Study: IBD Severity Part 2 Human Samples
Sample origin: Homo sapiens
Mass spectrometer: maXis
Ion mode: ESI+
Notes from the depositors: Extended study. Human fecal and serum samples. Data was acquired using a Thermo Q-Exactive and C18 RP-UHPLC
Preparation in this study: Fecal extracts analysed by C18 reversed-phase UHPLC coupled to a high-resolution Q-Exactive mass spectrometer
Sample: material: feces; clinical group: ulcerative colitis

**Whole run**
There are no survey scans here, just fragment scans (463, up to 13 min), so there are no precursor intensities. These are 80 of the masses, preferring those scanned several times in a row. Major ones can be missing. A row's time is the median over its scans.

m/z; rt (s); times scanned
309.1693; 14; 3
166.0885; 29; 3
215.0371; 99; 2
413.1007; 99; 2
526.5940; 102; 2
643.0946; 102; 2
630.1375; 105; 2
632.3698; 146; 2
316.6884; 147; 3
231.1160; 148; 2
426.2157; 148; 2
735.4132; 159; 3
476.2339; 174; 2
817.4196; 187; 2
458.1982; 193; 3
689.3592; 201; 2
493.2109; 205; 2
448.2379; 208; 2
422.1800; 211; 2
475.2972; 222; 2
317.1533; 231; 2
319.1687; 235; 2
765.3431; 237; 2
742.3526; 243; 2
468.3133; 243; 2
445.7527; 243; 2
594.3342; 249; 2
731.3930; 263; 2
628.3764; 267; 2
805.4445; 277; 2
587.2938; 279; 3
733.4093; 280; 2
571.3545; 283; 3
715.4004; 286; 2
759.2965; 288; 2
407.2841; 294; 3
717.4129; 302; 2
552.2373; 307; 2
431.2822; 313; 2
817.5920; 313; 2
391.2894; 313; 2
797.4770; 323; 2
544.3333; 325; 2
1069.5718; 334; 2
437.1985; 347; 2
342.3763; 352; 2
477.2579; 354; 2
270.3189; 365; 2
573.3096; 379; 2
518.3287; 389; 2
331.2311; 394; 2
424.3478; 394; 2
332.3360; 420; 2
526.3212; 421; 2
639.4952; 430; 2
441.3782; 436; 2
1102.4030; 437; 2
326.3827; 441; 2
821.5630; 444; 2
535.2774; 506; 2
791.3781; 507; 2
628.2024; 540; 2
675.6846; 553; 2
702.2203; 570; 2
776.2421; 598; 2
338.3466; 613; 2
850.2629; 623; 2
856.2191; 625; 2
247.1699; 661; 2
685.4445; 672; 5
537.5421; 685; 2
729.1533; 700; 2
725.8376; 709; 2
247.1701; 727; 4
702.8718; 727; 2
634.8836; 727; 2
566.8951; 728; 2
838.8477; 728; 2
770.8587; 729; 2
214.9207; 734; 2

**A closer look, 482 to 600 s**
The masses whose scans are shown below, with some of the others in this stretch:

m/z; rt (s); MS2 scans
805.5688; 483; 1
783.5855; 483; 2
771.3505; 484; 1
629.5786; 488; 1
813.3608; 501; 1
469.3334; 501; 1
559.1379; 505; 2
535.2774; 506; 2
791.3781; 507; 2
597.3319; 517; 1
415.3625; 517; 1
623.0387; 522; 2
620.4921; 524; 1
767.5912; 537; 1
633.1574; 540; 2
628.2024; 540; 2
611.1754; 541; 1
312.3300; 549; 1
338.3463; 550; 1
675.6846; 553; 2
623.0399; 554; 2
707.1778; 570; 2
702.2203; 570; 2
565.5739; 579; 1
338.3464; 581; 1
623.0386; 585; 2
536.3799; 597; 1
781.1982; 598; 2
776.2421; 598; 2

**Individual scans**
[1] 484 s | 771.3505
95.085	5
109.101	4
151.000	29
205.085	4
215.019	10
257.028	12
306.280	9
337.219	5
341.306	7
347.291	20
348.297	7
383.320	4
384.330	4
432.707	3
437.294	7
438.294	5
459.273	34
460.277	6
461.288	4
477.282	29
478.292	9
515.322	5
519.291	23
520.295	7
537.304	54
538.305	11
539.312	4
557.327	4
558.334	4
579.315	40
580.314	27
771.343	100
Best ion formula, uncertain: C35H56NaO17+.
Assigned peaks: m/z 95.085 C7H11+; m/z 109.101 C8H13+; m/z 205.085 C12H13O3+; m/z 215.019 C8H7O7+; m/z 337.219 C16H33O7+; m/z 341.306 C21H41O3+; m/z 771.343 C35H56NaO17+ precursor

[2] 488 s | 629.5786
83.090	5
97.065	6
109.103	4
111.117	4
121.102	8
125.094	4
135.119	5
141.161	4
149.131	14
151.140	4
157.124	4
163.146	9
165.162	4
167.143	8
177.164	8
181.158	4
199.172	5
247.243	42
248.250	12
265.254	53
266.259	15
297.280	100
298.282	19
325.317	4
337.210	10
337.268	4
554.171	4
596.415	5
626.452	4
Composition C38H77O6+; not identified further. A better scan would help confirm this.
Assigned peaks: m/z 97.065 C6H9O+; m/z 111.117 C8H15+; m/z 121.102 C9H13+; m/z 125.094 C8H13O+; m/z 141.161 C10H21+; m/z 149.131 C11H17+; m/z 163.146 C12H19+; m/z 165.162 C12H21+; m/z 167.143 C11H19O+; m/z 177.164 C13H21+; m/z 181.158 C12H21O+; m/z 247.243 C18H31+; m/z 265.254 C18H33O+; m/z 297.280 C19H37O2+

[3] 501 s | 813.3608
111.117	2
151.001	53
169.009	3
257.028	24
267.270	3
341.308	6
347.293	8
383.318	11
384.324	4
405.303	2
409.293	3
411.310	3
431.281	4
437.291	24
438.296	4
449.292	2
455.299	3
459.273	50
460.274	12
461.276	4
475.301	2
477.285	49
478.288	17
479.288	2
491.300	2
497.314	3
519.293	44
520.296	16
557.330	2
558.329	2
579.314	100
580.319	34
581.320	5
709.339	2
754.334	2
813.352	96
Tentatively CCCCCCCCCCCCCCCCCC(=O)OCC(COC(=O)C(OC(C)=O)C(OC(C)=O)C(=O)O)OC(=O)C(OC(C)=O)C(OC(C)=O)C(=O)O or a related isomer (C37H58O18, [M+Na]+).
Assigned peaks: m/z 383.318 C23H43O4+; m/z 431.281 C26H39O5+; m/z 437.291 C25H41O6+; m/z 813.352 C37H58NaO18+ precursor

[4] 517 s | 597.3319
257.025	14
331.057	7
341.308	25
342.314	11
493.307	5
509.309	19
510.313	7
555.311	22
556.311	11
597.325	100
C29H50NaO11+; most likely C29H50O11 as [M+Na]+. No structure assigned. Class: Carboxylic acids and derivatives.
Assigned peaks: m/z 493.307 C26H46NaO7+ (loss of C3H4O4); m/z 555.311 C27H48NaO10+ (loss of C2H2O); m/z 597.325 C29H50NaO11+ precursor
Candidates for C29H50O11 [M+Na]+, with the chance of each: CCCCCCCCCCCCCCCCCC(=O)OCC(O)COC(=O)C(OC(C)=O)C(OC(C)=O)C(=O)O, p=27%; CCCCCCCCCCCCCCCCCC(=O)OCC(O)COC(=O)C(OC(C)=O)C(OCC=O)C(=O)O, p=10%; CCCCCCCCCCCCCCCCCC(=O)OCC(CO)OC(=O)C(OC(C)=O)C(OC(C)=O)C(=O)O, p=6%; something else, p=57%

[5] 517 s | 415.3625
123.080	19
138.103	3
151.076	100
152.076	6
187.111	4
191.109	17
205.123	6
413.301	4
Best ion formula, uncertain: C28H47O2+. Class: Prenol lipids.
Assigned peaks: m/z 123.080 C8H11O+; m/z 151.076 C9H11O2+; m/z 187.111 C13H15O+; m/z 205.123 C13H17O2+
Candidates for C28H46O2 [M+H]+, with the chance of each: CC(C)=CCCC(C)CCCC(C)CCCC1(C)CCc2cc(O)c(C)c(C)c2O1, p=28%; CC(C)=CCCC(C)CCCC(C)CCCC1(C)CCc2c(C)c(O)cc(C)c2O1, p=13%; something else, p=59%

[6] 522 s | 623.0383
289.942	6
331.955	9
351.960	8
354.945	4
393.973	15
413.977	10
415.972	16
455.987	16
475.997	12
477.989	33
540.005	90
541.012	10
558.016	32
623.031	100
Likely inorganic or metal-containing ion. A better scan would help confirm this.

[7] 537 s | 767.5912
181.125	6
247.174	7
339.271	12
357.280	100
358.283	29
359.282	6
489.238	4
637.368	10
Best ion formula, uncertain: C48H79O7+. A better scan would help confirm this.
Assigned peaks: m/z 357.280 C24H37O2+
Candidates for C48H78O7 [M+H]+, with the chance of each: CC(CCC(=O)OC1CCC2(C)C(C1)CC(O)C1C2CCC2(C)C(C(C)CCC(=O)O)CCC12)C1CCC2C3C(O)CC4CC(O)CCC4(C)C3CCC12C, p=7%; CC(CCC(=O)OC1CCC2(C)C(CCC3C2CC(O)C2(C)C(C(C)CCC(=O)O)CCC32)C1)C1CCC2C3CCC4CC(O)CCC4(C)C3CC(O)C12C, p=5%; something else, p=88%

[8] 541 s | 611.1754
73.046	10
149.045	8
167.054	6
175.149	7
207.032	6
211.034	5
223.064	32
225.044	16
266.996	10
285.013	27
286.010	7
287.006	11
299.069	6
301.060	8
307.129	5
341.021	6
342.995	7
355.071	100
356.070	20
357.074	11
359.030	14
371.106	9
Likely siloxane background ion.

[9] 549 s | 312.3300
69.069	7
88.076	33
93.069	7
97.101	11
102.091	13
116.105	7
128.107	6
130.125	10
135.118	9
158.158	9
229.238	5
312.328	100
C20H42NO+; most likely C20H41NO as [M+H]+. No structure assigned.
Assigned peaks: m/z 69.069 C5H9+; m/z 88.076 C4H10NO+; m/z 93.069 C7H9+; m/z 97.101 C7H13+; m/z 102.091 C5H12NO+; m/z 116.105 C6H14NO+ (loss of C14H28); m/z 128.107 C7H14NO+ (loss of C13H28); m/z 312.328 C20H42NO+ precursor
Candidates for C20H41NO [M+H]+, with the chance of each: Icosanamide, CCCCCCCCCCCCCCCCCCCC(N)=O, p=13%; something else, p=87%

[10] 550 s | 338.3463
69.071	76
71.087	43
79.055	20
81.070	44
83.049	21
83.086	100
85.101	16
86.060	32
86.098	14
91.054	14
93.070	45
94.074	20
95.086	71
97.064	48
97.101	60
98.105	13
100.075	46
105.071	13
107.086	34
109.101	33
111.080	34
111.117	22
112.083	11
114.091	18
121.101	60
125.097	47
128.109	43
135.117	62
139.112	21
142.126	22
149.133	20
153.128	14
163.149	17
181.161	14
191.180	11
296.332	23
C22H44NO+; most likely C22H43NO as [M+H]+. No structure assigned. A better scan would help confirm this.
Assigned peaks: m/z 69.071 C5H9+; m/z 71.087 C5H11+; m/z 79.055 C6H7+; m/z 81.070 C6H9+; m/z 83.049 C5H7O+; m/z 83.086 C6H11+; m/z 85.101 C6H13+; m/z 86.060 C4H8NO+; m/z 86.098 C5H12N+; m/z 91.054 C7H7+; m/z 93.070 C7H9+; m/z 95.086 C7H11+; m/z 97.064 C6H9O+; m/z 97.101 C7H13+; m/z 100.075 C5H10NO+; m/z 105.071 C8H9+; m/z 107.086 C8H11+; m/z 109.101 C8H13+; m/z 111.080 C7H11O+; m/z 111.117 C8H15+; m/z 114.091 C6H12NO+; m/z 121.101 C9H13+; m/z 125.097 C8H13O+; m/z 135.117 C10H15+; m/z 139.112 C9H15O+ (loss of C13H29N); m/z 149.133 C11H17+; m/z 153.128 C10H17O+ (loss of C12H27N); m/z 163.149 C12H19+; m/z 296.332 C20H42N+ (loss of C2H2O)

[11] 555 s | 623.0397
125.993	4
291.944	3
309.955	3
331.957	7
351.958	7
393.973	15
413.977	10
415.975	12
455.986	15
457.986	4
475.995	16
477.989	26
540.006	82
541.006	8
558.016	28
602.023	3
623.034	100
Likely inorganic or metal-containing ion. A better scan would help confirm this.

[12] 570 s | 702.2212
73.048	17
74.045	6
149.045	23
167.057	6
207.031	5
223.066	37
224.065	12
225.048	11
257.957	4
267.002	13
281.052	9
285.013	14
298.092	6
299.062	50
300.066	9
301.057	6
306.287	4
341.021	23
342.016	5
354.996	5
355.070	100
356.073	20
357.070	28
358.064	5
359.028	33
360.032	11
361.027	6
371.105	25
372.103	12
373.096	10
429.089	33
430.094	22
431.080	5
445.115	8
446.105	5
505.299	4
Likely siloxane background ion.

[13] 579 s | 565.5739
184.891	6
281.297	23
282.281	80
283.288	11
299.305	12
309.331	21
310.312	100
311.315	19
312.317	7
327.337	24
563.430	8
Likely N-[2-(hexadecanoylamino)ethyl]octadecanamide, CCCCCCCCCCCCCCCCCC(=O)NCCNC(=O)CCCCCCCCCCCCCCC or a close isomer (C36H72N2O2, [M+H]+). Class: Fatty Acyls.
Assigned peaks: m/z 281.297 C18H37N2+; m/z 282.281 C18H36NO+; m/z 299.305 C18H39N2O+; m/z 310.312 C20H40NO+; m/z 327.337 C20H43N2O+

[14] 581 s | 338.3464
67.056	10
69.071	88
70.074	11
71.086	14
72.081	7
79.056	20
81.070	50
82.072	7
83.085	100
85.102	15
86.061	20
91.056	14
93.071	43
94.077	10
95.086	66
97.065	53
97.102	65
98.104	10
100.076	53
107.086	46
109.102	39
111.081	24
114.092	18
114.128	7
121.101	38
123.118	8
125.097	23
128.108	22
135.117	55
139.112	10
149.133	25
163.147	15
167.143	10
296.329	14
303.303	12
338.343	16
Best ion formula, uncertain: C22H44NO+. A better scan would help confirm this.
Assigned peaks: m/z 69.071 C5H9+; m/z 71.086 C5H11+; m/z 72.081 C4H10N+; m/z 79.056 C6H7+; m/z 81.070 C6H9+; m/z 83.085 C6H11+; m/z 85.102 C6H13+; m/z 86.061 C4H8NO+; m/z 93.071 C7H9+; m/z 95.086 C7H11+; m/z 97.065 C6H9O+; m/z 97.102 C7H13+; m/z 100.076 C5H10NO+; m/z 107.086 C8H11+; m/z 109.102 C8H13+; m/z 111.081 C7H11O+; m/z 114.092 C6H12NO+; m/z 114.128 C7H16N+; m/z 121.101 C9H13+; m/z 125.097 C8H13O+; m/z 128.108 C7H14NO+; m/z 135.117 C10H15+; m/z 139.112 C9H15O+ (loss of C13H29N); m/z 149.133 C11H17+; m/z 163.147 C12H19+; m/z 167.143 C11H19O+ (loss of C11H25N); m/z 296.329 C20H42N+ (loss of C2H2O); m/z 303.303 C22H39+ (loss of H2O + NH3); m/z 338.343 C22H44NO+ precursor

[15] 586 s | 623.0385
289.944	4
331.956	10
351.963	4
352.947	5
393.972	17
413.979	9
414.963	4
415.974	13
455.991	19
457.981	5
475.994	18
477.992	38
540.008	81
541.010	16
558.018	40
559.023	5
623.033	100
Likely inorganic or metal-containing ion. A better scan would help confirm this.

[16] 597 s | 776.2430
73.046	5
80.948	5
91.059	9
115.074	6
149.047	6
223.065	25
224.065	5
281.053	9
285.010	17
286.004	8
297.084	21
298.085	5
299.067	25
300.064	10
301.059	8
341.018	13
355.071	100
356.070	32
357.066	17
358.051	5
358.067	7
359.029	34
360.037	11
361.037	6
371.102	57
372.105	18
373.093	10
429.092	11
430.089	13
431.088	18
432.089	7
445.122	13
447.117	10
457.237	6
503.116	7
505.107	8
Likely siloxane background ion.

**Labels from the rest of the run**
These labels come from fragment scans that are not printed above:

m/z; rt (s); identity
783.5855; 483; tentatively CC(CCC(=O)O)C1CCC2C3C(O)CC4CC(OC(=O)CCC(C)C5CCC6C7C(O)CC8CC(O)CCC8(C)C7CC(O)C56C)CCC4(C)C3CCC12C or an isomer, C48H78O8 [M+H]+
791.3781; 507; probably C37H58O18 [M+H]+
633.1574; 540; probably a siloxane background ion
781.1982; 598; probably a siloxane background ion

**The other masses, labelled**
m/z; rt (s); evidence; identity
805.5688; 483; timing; probably [M+Na]+ of the molecule that gives 783.5855 (C48H78O8)
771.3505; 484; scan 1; tentatively C35H56NaO17+
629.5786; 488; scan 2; probably C38H77O6+
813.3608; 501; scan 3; tentatively CCCCCCCCCCCCCCCCCC(=O)OCC(COC(=O)C(OC(C)=O)C(OC(C)=O)C(=O)O)OC(=O)C(OC(C)=O)C(OC(C)=O)C(=O)O or an isomer, C37H58O18 [M+Na]+
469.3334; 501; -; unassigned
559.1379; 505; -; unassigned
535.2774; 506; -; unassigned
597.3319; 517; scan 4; probably C29H50O11 [M+Na]+
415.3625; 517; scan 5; tentatively C28H47O2+
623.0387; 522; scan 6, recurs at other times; probably an inorganic or metal-containing ion (perhaps background, or a peak's tail)
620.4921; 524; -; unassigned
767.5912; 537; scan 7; tentatively C48H79O7+
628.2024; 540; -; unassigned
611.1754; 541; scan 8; probably a siloxane background ion
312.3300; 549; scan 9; probably C20H41NO [M+H]+
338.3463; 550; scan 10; probably C22H43NO [M+H]+
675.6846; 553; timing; probably [2M+H]+ of the molecule that gives 338.3463 (C22H43NO)
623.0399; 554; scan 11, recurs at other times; probably an inorganic or metal-containing ion (perhaps background, or a peak's tail)
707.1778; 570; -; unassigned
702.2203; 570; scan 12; probably a siloxane background ion
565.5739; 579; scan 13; likely N-[2-(hexadecanoylamino)ethyl]octadecanamide or an isomer, C36H72N2O2 [M+H]+, usually a lab contaminant
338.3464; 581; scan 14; tentatively C22H44NO+
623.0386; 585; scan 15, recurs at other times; probably an inorganic or metal-containing ion (perhaps background, or a peak's tail)
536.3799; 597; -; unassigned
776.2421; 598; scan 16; probably a siloxane background ion

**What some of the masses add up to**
- At 483 s, 2 masses probably come from one molecule, tentatively CC(CCC(=O)O)C1CCC2C3C(O)CC4CC(OC(=O)CCC(C)C5CCC6C7C(O)CC8CC(O)CCC8(C)C7CC(O)C56C)CCC4(C)C3CCC12C or an isomer (C48H78O8): 783.5855 [M+H]+ and 805.5688 [M+Na]+.
- At 550 s, 2 masses probably come from one molecule, C22H43NO: 338.3463 [M+H]+ and 675.6846 [2M+H]+.